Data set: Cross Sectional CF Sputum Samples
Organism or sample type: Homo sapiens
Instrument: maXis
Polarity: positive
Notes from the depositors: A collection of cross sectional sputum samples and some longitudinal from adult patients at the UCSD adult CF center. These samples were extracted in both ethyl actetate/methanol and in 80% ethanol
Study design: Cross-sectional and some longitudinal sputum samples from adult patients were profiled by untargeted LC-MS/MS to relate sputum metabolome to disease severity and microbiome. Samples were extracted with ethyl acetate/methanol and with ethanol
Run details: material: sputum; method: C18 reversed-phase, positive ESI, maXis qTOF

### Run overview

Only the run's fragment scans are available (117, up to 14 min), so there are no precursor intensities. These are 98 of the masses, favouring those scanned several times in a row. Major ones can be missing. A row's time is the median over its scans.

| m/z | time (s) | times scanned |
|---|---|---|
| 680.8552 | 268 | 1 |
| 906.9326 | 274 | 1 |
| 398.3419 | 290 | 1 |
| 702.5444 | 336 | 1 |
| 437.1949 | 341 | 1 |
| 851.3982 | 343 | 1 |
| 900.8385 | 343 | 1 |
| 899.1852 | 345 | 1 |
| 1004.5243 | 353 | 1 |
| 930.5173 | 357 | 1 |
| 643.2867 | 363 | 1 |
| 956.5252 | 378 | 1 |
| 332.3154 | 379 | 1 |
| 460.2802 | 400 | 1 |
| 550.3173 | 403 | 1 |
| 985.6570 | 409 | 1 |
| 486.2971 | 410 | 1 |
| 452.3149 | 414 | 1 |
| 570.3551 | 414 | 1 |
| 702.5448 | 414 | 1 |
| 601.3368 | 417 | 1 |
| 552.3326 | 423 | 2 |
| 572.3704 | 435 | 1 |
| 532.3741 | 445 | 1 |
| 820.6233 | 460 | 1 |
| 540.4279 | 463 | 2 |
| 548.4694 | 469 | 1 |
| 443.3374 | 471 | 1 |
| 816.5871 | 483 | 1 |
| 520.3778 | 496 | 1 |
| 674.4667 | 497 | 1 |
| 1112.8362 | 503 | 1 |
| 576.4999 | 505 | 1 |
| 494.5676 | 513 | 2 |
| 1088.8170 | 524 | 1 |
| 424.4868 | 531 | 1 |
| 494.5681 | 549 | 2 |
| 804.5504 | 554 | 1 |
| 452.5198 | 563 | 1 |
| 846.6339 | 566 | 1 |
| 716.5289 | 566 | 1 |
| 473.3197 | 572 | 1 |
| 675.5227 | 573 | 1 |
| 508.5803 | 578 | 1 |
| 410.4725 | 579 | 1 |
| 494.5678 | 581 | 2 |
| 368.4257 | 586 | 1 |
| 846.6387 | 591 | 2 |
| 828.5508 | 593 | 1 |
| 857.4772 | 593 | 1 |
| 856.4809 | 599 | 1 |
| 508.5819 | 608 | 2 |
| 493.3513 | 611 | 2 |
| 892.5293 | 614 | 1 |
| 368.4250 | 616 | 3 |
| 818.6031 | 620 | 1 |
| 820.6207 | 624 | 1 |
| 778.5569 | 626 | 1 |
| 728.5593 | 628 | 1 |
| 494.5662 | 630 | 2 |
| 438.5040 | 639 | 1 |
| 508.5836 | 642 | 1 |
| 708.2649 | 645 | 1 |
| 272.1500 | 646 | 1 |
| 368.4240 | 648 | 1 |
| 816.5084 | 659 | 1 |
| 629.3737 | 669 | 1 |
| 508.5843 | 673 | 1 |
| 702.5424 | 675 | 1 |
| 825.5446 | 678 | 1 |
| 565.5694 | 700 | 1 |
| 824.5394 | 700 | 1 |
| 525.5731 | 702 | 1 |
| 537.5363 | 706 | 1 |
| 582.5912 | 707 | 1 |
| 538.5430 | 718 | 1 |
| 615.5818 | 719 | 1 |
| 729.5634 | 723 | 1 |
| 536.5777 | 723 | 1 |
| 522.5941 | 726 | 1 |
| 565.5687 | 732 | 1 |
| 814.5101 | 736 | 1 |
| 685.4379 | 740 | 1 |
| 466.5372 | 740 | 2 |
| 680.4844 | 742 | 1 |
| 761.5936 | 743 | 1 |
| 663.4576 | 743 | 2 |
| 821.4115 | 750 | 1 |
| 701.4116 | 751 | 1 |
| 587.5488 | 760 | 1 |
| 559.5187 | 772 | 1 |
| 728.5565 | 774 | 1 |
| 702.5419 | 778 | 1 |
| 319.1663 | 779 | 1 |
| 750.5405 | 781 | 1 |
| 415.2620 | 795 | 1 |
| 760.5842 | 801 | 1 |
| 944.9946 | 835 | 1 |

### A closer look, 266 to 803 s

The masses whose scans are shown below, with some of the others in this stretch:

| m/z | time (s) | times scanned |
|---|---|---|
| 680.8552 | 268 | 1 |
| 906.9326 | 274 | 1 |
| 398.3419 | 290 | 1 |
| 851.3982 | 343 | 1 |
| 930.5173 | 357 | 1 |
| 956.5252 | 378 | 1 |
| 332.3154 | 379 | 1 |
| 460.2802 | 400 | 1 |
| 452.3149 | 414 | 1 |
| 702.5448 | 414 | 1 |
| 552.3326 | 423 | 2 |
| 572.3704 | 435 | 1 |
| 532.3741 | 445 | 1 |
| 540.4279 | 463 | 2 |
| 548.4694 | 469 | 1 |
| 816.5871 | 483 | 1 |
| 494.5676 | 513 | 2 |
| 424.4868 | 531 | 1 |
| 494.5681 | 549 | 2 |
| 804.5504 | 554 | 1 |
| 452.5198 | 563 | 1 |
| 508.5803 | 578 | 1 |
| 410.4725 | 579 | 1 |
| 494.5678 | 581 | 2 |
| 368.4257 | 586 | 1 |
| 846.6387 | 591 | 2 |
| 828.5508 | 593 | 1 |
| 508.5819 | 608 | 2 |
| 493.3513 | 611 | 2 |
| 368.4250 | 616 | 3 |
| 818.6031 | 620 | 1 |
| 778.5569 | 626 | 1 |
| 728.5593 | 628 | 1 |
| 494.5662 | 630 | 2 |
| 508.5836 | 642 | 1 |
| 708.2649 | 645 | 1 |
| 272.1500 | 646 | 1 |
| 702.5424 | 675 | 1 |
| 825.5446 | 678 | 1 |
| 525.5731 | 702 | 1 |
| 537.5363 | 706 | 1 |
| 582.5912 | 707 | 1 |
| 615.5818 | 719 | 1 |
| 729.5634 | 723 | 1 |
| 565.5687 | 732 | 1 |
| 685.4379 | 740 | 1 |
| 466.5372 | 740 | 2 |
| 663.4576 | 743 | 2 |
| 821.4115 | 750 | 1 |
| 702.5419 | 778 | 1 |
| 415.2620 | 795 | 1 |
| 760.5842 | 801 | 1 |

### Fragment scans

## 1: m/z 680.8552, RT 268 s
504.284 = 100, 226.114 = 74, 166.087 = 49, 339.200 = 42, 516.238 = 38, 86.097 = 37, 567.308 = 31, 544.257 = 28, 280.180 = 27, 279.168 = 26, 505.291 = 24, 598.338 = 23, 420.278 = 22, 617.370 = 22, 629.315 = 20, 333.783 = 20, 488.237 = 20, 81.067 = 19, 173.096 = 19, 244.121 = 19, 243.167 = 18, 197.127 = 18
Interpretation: Low-mass fragments fit 86.097 C5H12N+. Possible markers: 86.097 (leucine or isoleucine immonium). No confident formula. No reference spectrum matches.

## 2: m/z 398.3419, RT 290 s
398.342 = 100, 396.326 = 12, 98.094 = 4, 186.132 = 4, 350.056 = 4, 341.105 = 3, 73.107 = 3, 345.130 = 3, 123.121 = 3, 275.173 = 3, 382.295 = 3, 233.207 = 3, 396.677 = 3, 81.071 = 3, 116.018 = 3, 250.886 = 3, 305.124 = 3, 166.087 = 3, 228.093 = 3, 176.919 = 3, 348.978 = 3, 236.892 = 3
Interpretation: Tentative composition C27H44NO+.

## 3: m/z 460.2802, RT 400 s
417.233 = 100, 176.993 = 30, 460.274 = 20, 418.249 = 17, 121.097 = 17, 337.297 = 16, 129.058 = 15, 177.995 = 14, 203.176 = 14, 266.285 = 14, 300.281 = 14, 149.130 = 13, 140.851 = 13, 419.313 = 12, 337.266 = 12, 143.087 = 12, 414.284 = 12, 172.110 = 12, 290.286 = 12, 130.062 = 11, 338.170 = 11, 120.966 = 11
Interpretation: Tentative composition C21H44NNaO6P+.

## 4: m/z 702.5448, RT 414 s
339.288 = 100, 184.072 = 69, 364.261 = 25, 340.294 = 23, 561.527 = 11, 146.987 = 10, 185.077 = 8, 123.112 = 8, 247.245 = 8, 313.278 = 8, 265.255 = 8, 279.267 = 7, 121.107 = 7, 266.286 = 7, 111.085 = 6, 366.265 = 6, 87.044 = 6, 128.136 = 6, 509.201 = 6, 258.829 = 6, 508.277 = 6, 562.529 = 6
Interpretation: Ion formula C39H77NO7P+; adduct and structure open. Likely class: Glycerophospholipids.
Fragment ions: 561.527 = C37H69O3+ (C2H8NO4P lost); 339.288 = C21H39O3+; 279.267 = C19H35O+; 87.044 = C4H7O2+

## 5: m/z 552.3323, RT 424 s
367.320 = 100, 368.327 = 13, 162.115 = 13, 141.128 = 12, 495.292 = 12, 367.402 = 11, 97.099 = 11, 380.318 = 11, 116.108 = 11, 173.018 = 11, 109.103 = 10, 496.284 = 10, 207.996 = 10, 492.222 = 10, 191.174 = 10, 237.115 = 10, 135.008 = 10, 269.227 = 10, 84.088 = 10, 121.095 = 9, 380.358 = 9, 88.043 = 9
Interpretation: Low-mass fragments fit 116.108 C6H14NO+. No confident formula. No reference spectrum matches.

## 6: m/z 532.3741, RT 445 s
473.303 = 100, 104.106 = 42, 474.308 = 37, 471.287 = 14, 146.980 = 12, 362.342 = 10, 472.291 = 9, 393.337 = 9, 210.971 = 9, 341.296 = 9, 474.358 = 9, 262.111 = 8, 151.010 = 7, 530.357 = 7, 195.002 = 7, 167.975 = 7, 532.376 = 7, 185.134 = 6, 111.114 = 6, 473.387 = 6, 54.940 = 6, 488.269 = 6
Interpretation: A weak lead: LPC O-18:0, C26H56NO6P, [M+Na]+.
Fragment ions: 532.376 = precursor; 473.303 = C23H47NaO6P+ (C3H9N lost); 362.342 = C24H44NO+; 195.002 = C3H9NaO6P+; 104.106 = C5H14NO+

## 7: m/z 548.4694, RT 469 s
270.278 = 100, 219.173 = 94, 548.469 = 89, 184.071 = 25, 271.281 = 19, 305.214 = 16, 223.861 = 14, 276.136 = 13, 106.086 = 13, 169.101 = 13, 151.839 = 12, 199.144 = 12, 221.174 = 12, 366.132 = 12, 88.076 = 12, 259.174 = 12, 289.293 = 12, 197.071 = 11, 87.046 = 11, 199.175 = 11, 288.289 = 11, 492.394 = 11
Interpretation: Low-mass fragments fit 169.101 C13H13+, 106.086 C4H12NO2+, 88.076 C4H10NO+. No confident formula. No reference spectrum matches.

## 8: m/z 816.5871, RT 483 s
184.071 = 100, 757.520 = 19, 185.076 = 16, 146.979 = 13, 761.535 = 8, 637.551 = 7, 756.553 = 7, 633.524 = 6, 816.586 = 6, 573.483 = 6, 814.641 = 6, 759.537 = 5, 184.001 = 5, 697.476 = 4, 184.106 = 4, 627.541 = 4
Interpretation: Tentative composition C46H84NNaO7P+. Likely class: Glycerophospholipids. This ion alone may not settle the call.
Fragment ions: 816.586 = precursor; 627.541 = C36H77NaO4P+ (C10H7NO3 lost)

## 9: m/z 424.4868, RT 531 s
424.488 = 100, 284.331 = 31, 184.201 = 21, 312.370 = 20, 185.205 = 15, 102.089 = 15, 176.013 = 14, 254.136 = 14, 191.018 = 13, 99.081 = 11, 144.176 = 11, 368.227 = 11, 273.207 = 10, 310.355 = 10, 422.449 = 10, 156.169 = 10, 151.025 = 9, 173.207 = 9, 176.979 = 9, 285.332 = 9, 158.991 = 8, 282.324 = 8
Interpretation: Tentative composition C29H62N+. Some main peaks are unassigned, so the spectrum may be mixed.

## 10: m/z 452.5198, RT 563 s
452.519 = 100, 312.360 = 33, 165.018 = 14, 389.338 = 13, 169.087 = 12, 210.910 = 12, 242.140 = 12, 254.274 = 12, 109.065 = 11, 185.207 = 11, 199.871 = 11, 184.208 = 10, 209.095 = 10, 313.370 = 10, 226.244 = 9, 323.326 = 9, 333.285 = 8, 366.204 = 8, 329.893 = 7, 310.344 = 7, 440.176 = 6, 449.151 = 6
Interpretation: Tentative composition C31H66N+.

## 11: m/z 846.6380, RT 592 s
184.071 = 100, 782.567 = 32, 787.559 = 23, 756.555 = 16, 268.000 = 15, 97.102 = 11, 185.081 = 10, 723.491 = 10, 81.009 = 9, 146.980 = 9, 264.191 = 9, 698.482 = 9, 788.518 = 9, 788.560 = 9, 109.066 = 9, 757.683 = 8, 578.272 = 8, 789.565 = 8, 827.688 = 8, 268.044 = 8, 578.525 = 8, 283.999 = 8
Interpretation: Tentative composition C50H89NO7P+. This scan alone may not settle the call.

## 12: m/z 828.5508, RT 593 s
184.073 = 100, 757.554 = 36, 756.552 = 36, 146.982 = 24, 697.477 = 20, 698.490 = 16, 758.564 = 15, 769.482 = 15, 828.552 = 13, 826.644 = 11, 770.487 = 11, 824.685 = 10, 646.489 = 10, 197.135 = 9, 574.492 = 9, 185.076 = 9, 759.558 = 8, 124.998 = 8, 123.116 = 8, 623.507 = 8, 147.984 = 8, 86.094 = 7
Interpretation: Tentative composition C48H79NO8P+. Likely class: Glycerophospholipids.
Fragment ions: 828.552 = precursor; 770.487 = C45H71O8P+•; 769.482 = C45H70O8P+ (C3H9N lost); 757.554 = C46H78O6P+ (C2HNO2 lost); 698.490 = C42H69NO5P+ (C6H10O3 lost); 574.492 = C33H69NO4P+; 123.116 = C9H15+

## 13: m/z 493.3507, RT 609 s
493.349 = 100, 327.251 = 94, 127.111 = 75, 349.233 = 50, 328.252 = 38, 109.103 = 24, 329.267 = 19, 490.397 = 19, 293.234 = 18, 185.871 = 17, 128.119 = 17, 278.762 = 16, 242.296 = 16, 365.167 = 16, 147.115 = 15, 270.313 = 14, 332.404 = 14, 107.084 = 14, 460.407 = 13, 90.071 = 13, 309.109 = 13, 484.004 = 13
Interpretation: Tentative composition C27H50NaO6+.

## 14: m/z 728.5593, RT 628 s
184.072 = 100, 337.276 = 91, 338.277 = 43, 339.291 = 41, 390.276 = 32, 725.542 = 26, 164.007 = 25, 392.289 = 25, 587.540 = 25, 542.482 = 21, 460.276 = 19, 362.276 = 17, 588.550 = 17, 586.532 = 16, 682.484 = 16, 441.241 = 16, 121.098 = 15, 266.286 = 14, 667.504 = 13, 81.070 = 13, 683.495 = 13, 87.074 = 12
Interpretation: Tentative composition C41H79NO7P+. Likely class: Glycerophospholipids.
Fragment ions: 667.504 = C39H72O6P+ (C2H7NO lost); 588.550 = C35H75NO3P+ (C6H4O4 lost); 587.540 = C39H71O3+ (C2H8NO4P lost); 586.532 = C35H73NO3P+ (C6H6O4 lost); 339.291 = C21H39O3+; 266.286 = C18H36N+; 81.070 = C6H9+

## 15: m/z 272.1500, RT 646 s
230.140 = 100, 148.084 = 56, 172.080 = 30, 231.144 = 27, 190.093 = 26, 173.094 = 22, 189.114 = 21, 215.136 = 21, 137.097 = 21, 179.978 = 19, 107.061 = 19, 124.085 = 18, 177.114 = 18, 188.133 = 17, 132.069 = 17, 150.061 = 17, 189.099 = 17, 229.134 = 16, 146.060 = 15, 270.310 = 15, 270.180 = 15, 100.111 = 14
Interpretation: Losses from the precursor: C2H2O to 230.140. Low-mass fragments fit 137.097 C9H13O+. No confident formula. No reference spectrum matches.

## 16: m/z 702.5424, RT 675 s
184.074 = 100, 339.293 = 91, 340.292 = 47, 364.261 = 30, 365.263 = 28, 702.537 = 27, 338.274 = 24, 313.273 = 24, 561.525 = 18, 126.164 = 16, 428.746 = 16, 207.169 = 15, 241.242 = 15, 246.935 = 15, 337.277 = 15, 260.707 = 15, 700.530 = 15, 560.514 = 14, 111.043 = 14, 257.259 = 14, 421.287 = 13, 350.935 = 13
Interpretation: Tentative composition C39H77NO7P+. Likely class: Glycerophospholipids.
Fragment ions: 561.525 = C37H69O3+ (C2H8NO4P lost); 560.514 = C33H71NO3P+ (C6H6O4 lost); 339.293 = C24H37N+•; 337.277 = C24H35N+•; 313.273 = C19H37O3+; 111.043 = C6H7O2+

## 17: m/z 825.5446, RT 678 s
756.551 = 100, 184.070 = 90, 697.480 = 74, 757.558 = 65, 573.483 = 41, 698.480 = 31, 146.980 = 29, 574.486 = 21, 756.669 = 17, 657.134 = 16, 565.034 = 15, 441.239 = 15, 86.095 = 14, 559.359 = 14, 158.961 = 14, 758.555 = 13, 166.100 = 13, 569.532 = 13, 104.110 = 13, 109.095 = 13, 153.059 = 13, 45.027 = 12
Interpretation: Low-mass fragments fit 86.095 C5H12N+. No confident formula. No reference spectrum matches.

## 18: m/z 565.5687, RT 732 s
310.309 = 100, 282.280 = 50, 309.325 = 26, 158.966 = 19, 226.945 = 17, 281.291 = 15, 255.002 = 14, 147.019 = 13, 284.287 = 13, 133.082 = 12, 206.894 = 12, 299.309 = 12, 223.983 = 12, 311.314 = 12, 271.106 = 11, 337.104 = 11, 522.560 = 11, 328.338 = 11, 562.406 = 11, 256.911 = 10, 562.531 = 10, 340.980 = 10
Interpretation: Tentative composition C36H73N2O2+. The call may need more than this one scan. Some main peaks are unassigned, so the spectrum may be mixed.

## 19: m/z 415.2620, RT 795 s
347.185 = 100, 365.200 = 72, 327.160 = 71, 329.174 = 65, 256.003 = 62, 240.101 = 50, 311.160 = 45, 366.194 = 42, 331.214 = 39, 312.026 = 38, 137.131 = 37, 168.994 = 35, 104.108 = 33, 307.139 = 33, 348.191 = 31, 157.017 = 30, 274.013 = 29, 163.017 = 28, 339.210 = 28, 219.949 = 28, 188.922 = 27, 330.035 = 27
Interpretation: Low-mass fragments fit 104.108 C5H14NO+. Possible markers: 104.108 (choline). No confident formula. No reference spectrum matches.

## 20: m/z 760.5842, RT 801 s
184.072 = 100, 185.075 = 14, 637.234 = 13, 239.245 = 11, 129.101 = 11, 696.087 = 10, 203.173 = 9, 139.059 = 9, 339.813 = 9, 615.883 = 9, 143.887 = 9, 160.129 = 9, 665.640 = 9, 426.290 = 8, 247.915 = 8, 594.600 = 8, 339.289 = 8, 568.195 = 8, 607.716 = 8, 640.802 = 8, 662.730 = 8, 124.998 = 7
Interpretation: Fragments are those of a phosphatidylcholine. Mass fits PC 34:1, C42H82NO8P, as [M+H]+.
Fragment ions: 339.289 = C21H39O3+; 139.059 = C4H11O5+

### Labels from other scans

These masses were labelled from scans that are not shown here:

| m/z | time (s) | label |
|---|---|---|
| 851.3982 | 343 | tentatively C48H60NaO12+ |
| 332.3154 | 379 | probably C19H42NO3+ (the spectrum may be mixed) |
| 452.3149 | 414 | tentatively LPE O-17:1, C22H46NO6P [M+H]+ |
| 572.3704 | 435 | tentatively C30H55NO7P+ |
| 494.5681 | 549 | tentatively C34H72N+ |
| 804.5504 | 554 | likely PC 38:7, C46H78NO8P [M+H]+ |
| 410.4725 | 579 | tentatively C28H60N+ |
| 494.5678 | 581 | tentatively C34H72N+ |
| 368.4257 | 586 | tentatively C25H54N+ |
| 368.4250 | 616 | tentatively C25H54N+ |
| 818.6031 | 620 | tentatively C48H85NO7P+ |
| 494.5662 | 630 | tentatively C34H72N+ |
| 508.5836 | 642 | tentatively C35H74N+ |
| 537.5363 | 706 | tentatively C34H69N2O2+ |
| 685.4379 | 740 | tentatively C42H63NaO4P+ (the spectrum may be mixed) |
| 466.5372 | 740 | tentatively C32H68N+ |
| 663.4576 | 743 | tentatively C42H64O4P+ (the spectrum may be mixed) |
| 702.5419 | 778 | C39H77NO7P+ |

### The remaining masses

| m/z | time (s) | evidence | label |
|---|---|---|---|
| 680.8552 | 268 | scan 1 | unassigned |
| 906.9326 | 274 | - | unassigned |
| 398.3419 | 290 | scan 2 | tentatively C27H44NO+ |
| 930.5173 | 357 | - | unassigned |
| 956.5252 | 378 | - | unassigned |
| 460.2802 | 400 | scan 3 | tentatively C21H44NNaO6P+ |
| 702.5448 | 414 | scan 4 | C39H77NO7P+ |
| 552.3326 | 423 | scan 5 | unassigned |
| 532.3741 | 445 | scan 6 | tentatively LPC O-18:0, C26H56NO6P [M+Na]+ |
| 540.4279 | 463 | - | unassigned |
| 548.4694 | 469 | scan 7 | unassigned |
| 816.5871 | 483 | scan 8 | tentatively C46H84NNaO7P+ |
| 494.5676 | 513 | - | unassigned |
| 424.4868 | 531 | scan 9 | tentatively C29H62N+ (the spectrum may be mixed) |
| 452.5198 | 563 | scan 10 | tentatively C31H66N+ |
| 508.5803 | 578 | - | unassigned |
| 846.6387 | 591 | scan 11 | tentatively C50H89NO7P+ |
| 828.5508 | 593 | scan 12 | tentatively C48H79NO8P+ |
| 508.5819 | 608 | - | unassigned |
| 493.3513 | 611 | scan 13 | tentatively C27H50NaO6+ |
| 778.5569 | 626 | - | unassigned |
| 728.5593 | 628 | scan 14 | tentatively C41H79NO7P+ |
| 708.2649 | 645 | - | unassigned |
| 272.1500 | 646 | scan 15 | unassigned |
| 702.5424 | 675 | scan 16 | tentatively C39H77NO7P+ |
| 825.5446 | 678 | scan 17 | unassigned |
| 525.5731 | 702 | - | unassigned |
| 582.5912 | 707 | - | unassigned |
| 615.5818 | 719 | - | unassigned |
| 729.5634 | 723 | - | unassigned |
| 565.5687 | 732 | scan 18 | tentatively C36H73N2O2+ (the spectrum may be mixed) |
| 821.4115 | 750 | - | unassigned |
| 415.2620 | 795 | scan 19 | unassigned |
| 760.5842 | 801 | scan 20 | PC 34:1, C42H82NO8P [M+H]+ |